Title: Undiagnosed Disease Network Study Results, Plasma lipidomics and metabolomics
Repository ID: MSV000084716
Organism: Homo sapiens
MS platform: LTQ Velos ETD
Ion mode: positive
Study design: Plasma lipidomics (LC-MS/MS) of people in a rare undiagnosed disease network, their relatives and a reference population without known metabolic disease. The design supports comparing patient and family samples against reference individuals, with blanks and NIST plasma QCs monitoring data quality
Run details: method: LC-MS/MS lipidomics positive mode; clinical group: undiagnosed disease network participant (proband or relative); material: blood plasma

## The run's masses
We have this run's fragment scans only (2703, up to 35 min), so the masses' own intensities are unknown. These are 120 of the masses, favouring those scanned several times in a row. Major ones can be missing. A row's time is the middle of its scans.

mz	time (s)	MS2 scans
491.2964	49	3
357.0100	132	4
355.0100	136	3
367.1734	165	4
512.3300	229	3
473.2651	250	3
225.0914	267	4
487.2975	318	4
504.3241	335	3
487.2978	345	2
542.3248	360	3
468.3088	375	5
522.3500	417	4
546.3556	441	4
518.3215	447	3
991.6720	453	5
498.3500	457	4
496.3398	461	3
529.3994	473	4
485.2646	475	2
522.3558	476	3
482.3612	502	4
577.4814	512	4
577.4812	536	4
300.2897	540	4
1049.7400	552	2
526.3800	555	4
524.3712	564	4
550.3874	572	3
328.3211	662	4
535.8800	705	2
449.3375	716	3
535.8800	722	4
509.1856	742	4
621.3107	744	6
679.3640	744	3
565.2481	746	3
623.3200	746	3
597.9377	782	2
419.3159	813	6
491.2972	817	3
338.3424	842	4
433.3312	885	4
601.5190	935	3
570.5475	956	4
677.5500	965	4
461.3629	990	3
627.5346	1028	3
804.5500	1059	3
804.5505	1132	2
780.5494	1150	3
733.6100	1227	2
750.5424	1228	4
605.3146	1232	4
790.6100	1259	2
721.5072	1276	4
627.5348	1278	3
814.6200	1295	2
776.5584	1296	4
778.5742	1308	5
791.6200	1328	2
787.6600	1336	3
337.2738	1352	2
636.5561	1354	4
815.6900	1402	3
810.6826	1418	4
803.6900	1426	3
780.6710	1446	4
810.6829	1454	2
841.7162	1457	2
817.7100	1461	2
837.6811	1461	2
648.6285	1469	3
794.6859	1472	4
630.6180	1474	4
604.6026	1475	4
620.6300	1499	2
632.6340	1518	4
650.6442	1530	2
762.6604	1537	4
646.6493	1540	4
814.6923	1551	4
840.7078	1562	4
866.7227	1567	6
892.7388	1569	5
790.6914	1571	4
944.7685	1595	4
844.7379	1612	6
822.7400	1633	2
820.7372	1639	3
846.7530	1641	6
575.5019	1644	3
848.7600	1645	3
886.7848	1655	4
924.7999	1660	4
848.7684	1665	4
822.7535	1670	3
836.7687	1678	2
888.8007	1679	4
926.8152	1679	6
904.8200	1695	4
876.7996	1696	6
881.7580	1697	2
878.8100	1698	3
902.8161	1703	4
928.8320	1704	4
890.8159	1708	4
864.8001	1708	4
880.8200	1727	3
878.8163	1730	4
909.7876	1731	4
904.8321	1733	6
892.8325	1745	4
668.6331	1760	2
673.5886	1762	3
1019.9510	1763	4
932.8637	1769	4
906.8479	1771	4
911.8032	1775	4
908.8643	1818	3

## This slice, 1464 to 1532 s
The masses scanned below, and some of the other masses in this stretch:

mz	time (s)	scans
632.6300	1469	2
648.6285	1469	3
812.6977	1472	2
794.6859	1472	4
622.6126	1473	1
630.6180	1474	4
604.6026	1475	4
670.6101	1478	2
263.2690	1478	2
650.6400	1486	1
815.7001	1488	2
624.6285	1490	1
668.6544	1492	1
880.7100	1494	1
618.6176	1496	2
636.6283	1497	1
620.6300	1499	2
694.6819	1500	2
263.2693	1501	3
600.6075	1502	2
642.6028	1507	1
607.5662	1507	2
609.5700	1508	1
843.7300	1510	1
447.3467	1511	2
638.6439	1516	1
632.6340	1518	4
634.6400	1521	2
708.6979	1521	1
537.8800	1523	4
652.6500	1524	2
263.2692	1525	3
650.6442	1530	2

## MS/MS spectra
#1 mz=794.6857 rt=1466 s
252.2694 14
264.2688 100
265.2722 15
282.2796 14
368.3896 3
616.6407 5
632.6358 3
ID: Ion C48H92NO7+, likely [M+H-H2O]+ of C48H93NO8; structure open. (p = 0.99).
Peak assignments:
252.2694 C17H34N+
264.2688 C18H34N+
282.2796 C18H36NO+
616.6407 C42H82NO+ (loss of C6H10O6)

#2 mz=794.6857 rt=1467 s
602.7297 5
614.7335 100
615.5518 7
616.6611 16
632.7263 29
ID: Ion formula C48H92NO7+; adduct and structure open. A better scan would help confirm this. Some main peaks are unassigned, so the spectrum may be mixed.

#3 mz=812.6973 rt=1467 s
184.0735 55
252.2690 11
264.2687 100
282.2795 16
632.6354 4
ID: [M+H]+ of HexCer 18:1;O2/24:0, C48H93NO8 (rule-based lipid annotation). Double-bond positions are not determined.
Peak assignments:
252.2690 C17H34N+
264.2687 C18H34N+
282.2795 C18H36NO+
632.6354 C42H82NO2+ (loss of C6H12O6)

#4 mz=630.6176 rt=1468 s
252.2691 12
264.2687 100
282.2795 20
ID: A weak lead: Cer 42:2;O2, C42H81NO3, [M+H-H2O]+. (p = 0.67).
Peak assignments:
252.2691 C17H34N+
264.2687 C18H34N+
282.2795 C18H36NO+

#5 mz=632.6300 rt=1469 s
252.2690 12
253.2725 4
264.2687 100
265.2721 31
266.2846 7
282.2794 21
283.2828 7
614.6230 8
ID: Lipid: Cer 18:1;O2/24:0 (C42H83NO3, [M+H-H2O]+).
Peak assignments:
252.2690 C17H34N+
264.2687 C18H34N+
266.2846 C18H36N+
282.2794 C18H36NO+
614.6230 C42H80NO+ (loss of H2O)

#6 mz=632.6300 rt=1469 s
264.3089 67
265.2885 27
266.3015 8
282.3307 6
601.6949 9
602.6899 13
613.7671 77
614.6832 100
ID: Reads as inorganic or metal-containing ion. (p = 0.80)

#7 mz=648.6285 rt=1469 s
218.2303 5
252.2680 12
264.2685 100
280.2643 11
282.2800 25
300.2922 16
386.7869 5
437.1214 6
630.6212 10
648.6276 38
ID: Appears at about the same time as scan 4, and together they fit one molecule, C42H81NO3, as [M+H-H2O]+ there and [M+H]+ here. ceramide; Cer 18:1;O2/24:1; C42H81NO3; [M+H]+.
Peak assignments:
252.2680 C17H34N+
264.2685 C18H34N+
280.2643 C18H34NO+
282.2800 C18H36NO+
630.6212 C42H80NO2+ (loss of H2O)
648.6276 C42H82NO3+ precursor

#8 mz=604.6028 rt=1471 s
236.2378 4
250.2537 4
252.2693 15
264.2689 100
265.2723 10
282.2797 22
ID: Fragments are those of a ceramide. Mass fits Cer 18:1;O2/22:0, C40H79NO3, as [M+H-H2O]+. Double-bond positions are not determined.
Peak assignments:
252.2693 C17H34N+
264.2689 C18H34N+
282.2797 C18H36NO+

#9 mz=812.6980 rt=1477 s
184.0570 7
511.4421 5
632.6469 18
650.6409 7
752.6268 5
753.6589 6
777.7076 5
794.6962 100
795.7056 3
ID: Ion formula probably C48H94NO8+. A better scan would help confirm this.

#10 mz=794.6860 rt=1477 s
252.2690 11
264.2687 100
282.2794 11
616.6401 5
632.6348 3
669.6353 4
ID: Ion C48H92NO7+, likely [M+H-H2O]+ of C48H93NO8; structure open. (p = 0.98).
Peak assignments:
252.2690 C17H34N+
264.2687 C18H34N+
282.2794 C18H36NO+
616.6401 C42H82NO+ (loss of C6H10O6)

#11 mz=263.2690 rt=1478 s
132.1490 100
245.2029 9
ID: Ion formula probably C14H35N2O2+. A better scan would help confirm this.

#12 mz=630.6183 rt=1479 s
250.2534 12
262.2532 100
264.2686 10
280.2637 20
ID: Appears at about the same time as scan 7, and together they fit one molecule, C42H81NO3, as [M+H]+ there and [M+H-H2O]+ here. That would make the ion C42H80NO2+.
Peak assignments:
250.2534 C17H32N+
262.2532 C18H32N+
264.2686 C18H34N+
280.2637 C18H34NO+

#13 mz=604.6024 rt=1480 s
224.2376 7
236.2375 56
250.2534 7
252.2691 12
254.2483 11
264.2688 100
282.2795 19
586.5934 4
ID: [M+H-H2O]+ of Cer 40:1;O2, C40H79NO3 (rule-based lipid annotation). Sum composition; the individual chains are not resolved.
Peak assignments:
224.2376 C15H30N+
236.2375 C16H30N+
250.2534 C17H32N+
252.2691 C17H34N+
254.2483 C16H32NO+
264.2688 C18H34N+
282.2795 C18H36NO+

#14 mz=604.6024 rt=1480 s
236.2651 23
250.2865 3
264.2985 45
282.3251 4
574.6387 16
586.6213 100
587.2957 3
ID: Ion formula C40H78NO2+; adduct and structure open. A better scan would help confirm this. Some main peaks are unassigned, so the spectrum may be mixed.

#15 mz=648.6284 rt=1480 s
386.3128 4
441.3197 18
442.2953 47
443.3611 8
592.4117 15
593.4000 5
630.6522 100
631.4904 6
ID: This mass peaks at the same time as that of scan 4, and together they fit one molecule, C42H81NO3, as [M+H-H2O]+ there and [M+H]+ here. That would make the ion C42H82NO3+.

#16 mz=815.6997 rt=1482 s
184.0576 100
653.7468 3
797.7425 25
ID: Ion formula probably C47H96N2O6P+. Some main peaks are unassigned, so the spectrum may be mixed.

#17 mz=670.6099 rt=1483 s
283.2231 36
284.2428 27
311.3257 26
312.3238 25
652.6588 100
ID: Ion formula C42H81NNaO3+; adduct and structure open. Another ion of the same compound would help confirm this.

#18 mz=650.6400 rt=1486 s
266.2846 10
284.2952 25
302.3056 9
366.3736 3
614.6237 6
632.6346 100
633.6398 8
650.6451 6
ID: A weak lead: Cer 42:1;O2, C42H83NO3, [M+H]+. (p = 0.67).
Peak assignments:
266.2846 C18H36N+
284.2952 C18H38NO+
302.3056 C18H40NO2+
614.6237 C42H80NO+ (loss of 2 H2O)
632.6346 C42H82NO2+ (loss of H2O)
650.6451 C42H84NO3+ precursor

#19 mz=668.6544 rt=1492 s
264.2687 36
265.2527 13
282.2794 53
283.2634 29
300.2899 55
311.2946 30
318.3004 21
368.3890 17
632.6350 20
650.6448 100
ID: Likely the lipid Cer 42:0;O3 (C42H85NO4, [M+H]+). (p = 0.71).
Peak assignments:
264.2687 C18H34N+
265.2527 C18H33O+
282.2794 C18H36NO+
283.2634 C18H35O2+
300.2899 C18H38NO2+
311.2946 C20H39O2+
318.3004 C18H40NO3+
368.3890 C24H50NO+
632.6350 C42H82NO2+ (loss of 2 H2O)
650.6448 C42H84NO3+ (loss of H2O)

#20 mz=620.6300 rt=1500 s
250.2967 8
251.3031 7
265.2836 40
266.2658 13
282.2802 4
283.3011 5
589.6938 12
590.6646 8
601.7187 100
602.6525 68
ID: Reads as inorganic or metal-containing ion. (p = 0.80)

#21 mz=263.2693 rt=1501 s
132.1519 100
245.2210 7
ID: Ion formula probably C14H35N2O2+. A better scan would help confirm this. Some main peaks are unassigned, so the spectrum may be mixed.

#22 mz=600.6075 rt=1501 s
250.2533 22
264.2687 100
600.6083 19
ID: Ion formula probably C41H78NO+. Another ion of the same compound would help confirm this. (p = 0.69).
Peak assignments:
250.2533 C17H32N+
264.2687 C18H34N+
600.6083 C41H78NO+ precursor

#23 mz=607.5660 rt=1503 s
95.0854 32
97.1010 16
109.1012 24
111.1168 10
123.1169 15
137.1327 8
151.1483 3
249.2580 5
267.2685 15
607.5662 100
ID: Ion formula C39H75O4+; adduct and structure open. (p = 1.00). Likely class: Glycerolipids.
Peak assignments:
95.0854 C7H11+
97.1010 C7H13+
109.1012 C8H13+
111.1168 C8H15+
123.1169 C9H15+
137.1327 C10H17+
151.1483 C11H19+
249.2580 C18H33+
267.2685 C18H35O+
607.5662 C39H75O4+ precursor

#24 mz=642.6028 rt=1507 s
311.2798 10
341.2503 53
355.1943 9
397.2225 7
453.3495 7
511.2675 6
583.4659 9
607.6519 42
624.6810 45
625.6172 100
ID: Ion formula probably C39H80NO5+.

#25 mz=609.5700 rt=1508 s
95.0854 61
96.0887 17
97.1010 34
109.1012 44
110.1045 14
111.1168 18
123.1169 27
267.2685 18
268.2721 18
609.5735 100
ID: Ion formula probably C39H75O4+. What was isolated is the M+2 isotope of that ion. (p = 0.58)

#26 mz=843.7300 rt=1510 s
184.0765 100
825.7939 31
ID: A weak lead: SM 44:1;O2, C49H99N2O6P, [M+H]+. A better scan would help confirm this. (p = 0.69).
Peak assignments:
184.0765 C12H10NO+

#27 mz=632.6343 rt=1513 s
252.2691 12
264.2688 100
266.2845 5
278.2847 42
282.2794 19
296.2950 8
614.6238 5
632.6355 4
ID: ceramide; Cer 42:1;O2; C42H83NO3; [M+H-H2O]+. Sum composition; the individual chains are not resolved.
Peak assignments:
252.2691 C17H34N+
264.2688 C18H34N+
266.2845 C18H36N+
278.2847 C19H36N+
282.2794 C18H36NO+
296.2950 C19H38NO+
614.6238 C42H80NO+ (loss of H2O)
632.6355 C42H82NO2+ precursor

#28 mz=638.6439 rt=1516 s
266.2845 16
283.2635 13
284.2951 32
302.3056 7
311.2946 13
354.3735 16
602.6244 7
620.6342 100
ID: Likely the lipid Cer 41:0;O2 (C41H83NO3, [M+H]+). (p = 0.82).
Peak assignments:
266.2845 C18H36N+
283.2635 C18H35O2+
284.2951 C18H38NO+
302.3056 C18H40NO2+
311.2946 C20H39O2+
354.3735 C23H48NO+
602.6244 C41H80NO+ (loss of 2 H2O)
620.6342 C41H82NO2+ (loss of H2O)

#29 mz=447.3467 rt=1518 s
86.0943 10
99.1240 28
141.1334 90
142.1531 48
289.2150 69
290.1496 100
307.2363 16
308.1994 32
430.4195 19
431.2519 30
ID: Ion formula probably C28H47O4+.

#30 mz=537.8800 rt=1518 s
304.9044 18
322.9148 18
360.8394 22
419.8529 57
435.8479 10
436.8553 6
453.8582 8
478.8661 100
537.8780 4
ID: Reads as inorganic or metal-containing ion. (p = 0.80)

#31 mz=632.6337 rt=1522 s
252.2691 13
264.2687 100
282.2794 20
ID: Lipid: Cer 18:1;O2/24:0 (C42H83NO3, [M+H-H2O]+).
Peak assignments:
252.2691 C17H34N+
264.2687 C18H34N+
282.2794 C18H36NO+

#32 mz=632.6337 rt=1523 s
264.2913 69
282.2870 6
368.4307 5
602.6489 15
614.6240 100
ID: Reads as inorganic or metal-containing ion. (p = 0.80)

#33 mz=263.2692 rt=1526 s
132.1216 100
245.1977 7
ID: Ion formula probably C14H35N2O2+. A better scan would help confirm this. Some main peaks are unassigned, so the spectrum may be mixed.

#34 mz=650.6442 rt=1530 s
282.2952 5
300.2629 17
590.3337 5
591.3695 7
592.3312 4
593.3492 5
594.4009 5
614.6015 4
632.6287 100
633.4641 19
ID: Ion formula probably C42H84NO3+.

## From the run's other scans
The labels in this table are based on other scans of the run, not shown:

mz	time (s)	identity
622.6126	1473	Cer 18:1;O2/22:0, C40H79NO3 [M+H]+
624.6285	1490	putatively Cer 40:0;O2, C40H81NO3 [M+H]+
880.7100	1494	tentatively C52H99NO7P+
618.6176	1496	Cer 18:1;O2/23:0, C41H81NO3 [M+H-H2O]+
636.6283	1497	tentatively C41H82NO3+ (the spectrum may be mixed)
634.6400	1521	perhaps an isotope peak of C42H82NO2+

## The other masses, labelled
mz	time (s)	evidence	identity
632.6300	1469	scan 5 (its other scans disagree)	Cer 18:1;O2/24:0, C42H83NO3 [M+H-H2O]+
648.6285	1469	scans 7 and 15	Cer 18:1;O2/24:1, C42H81NO3 [M+H]+
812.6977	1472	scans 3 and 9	HexCer 18:1;O2/24:0, C48H93NO8 [M+H]+
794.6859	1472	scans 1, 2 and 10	probably C48H93NO8 [M+H-H2O]+
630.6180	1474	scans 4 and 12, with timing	probably [M+H-H2O]+ of the molecule that gives 648.6285 (Cer 18:1;O2/24:1)
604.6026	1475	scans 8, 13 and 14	Cer 18:1;O2/22:0, C40H79NO3 [M+H-H2O]+
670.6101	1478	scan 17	probably C42H81NNaO3+
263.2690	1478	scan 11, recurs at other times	tentatively C14H35N2O2+ (perhaps background, or a peak's tail)
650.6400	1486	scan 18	tentatively Cer 42:1;O2, C42H83NO3 [M+H]+
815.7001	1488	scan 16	tentatively C47H96N2O6P+ (the spectrum may be mixed)
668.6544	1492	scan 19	likely Cer 42:0;O3, C42H85NO4 [M+H]+
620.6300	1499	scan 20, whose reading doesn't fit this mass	no label
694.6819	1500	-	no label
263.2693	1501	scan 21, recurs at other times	tentatively C14H35N2O2+ (the spectrum may be mixed) (perhaps background, or a peak's tail)
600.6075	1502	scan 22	tentatively C41H78NO+
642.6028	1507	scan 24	tentatively C39H80NO5+
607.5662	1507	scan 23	C39H75O4+
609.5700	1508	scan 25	perhaps an isotope peak of C39H75O4+
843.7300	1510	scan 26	tentatively SM 44:1;O2, C49H99N2O6P [M+H]+
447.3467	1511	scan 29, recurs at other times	tentatively C28H47O4+ (perhaps background, or a peak's tail)
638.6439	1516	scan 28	likely Cer 41:0;O2, C41H83NO3 [M+H]+
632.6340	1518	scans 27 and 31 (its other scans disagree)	Cer 42:1;O2, C42H83NO3 [M+H-H2O]+
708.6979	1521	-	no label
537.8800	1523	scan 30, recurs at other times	probably an inorganic or metal-containing ion (perhaps background, or a peak's tail)
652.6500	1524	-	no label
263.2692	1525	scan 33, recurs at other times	tentatively C14H35N2O2+ (the spectrum may be mixed) (perhaps background, or a peak's tail)
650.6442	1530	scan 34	tentatively C42H84NO3+

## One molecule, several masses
- At 1469 s, 2 masses probably come from one molecule, Cer 18:1;O2/24:1 (C42H81NO3): 648.6285 [M+H]+ and 630.6180 [M+H-H2O]+.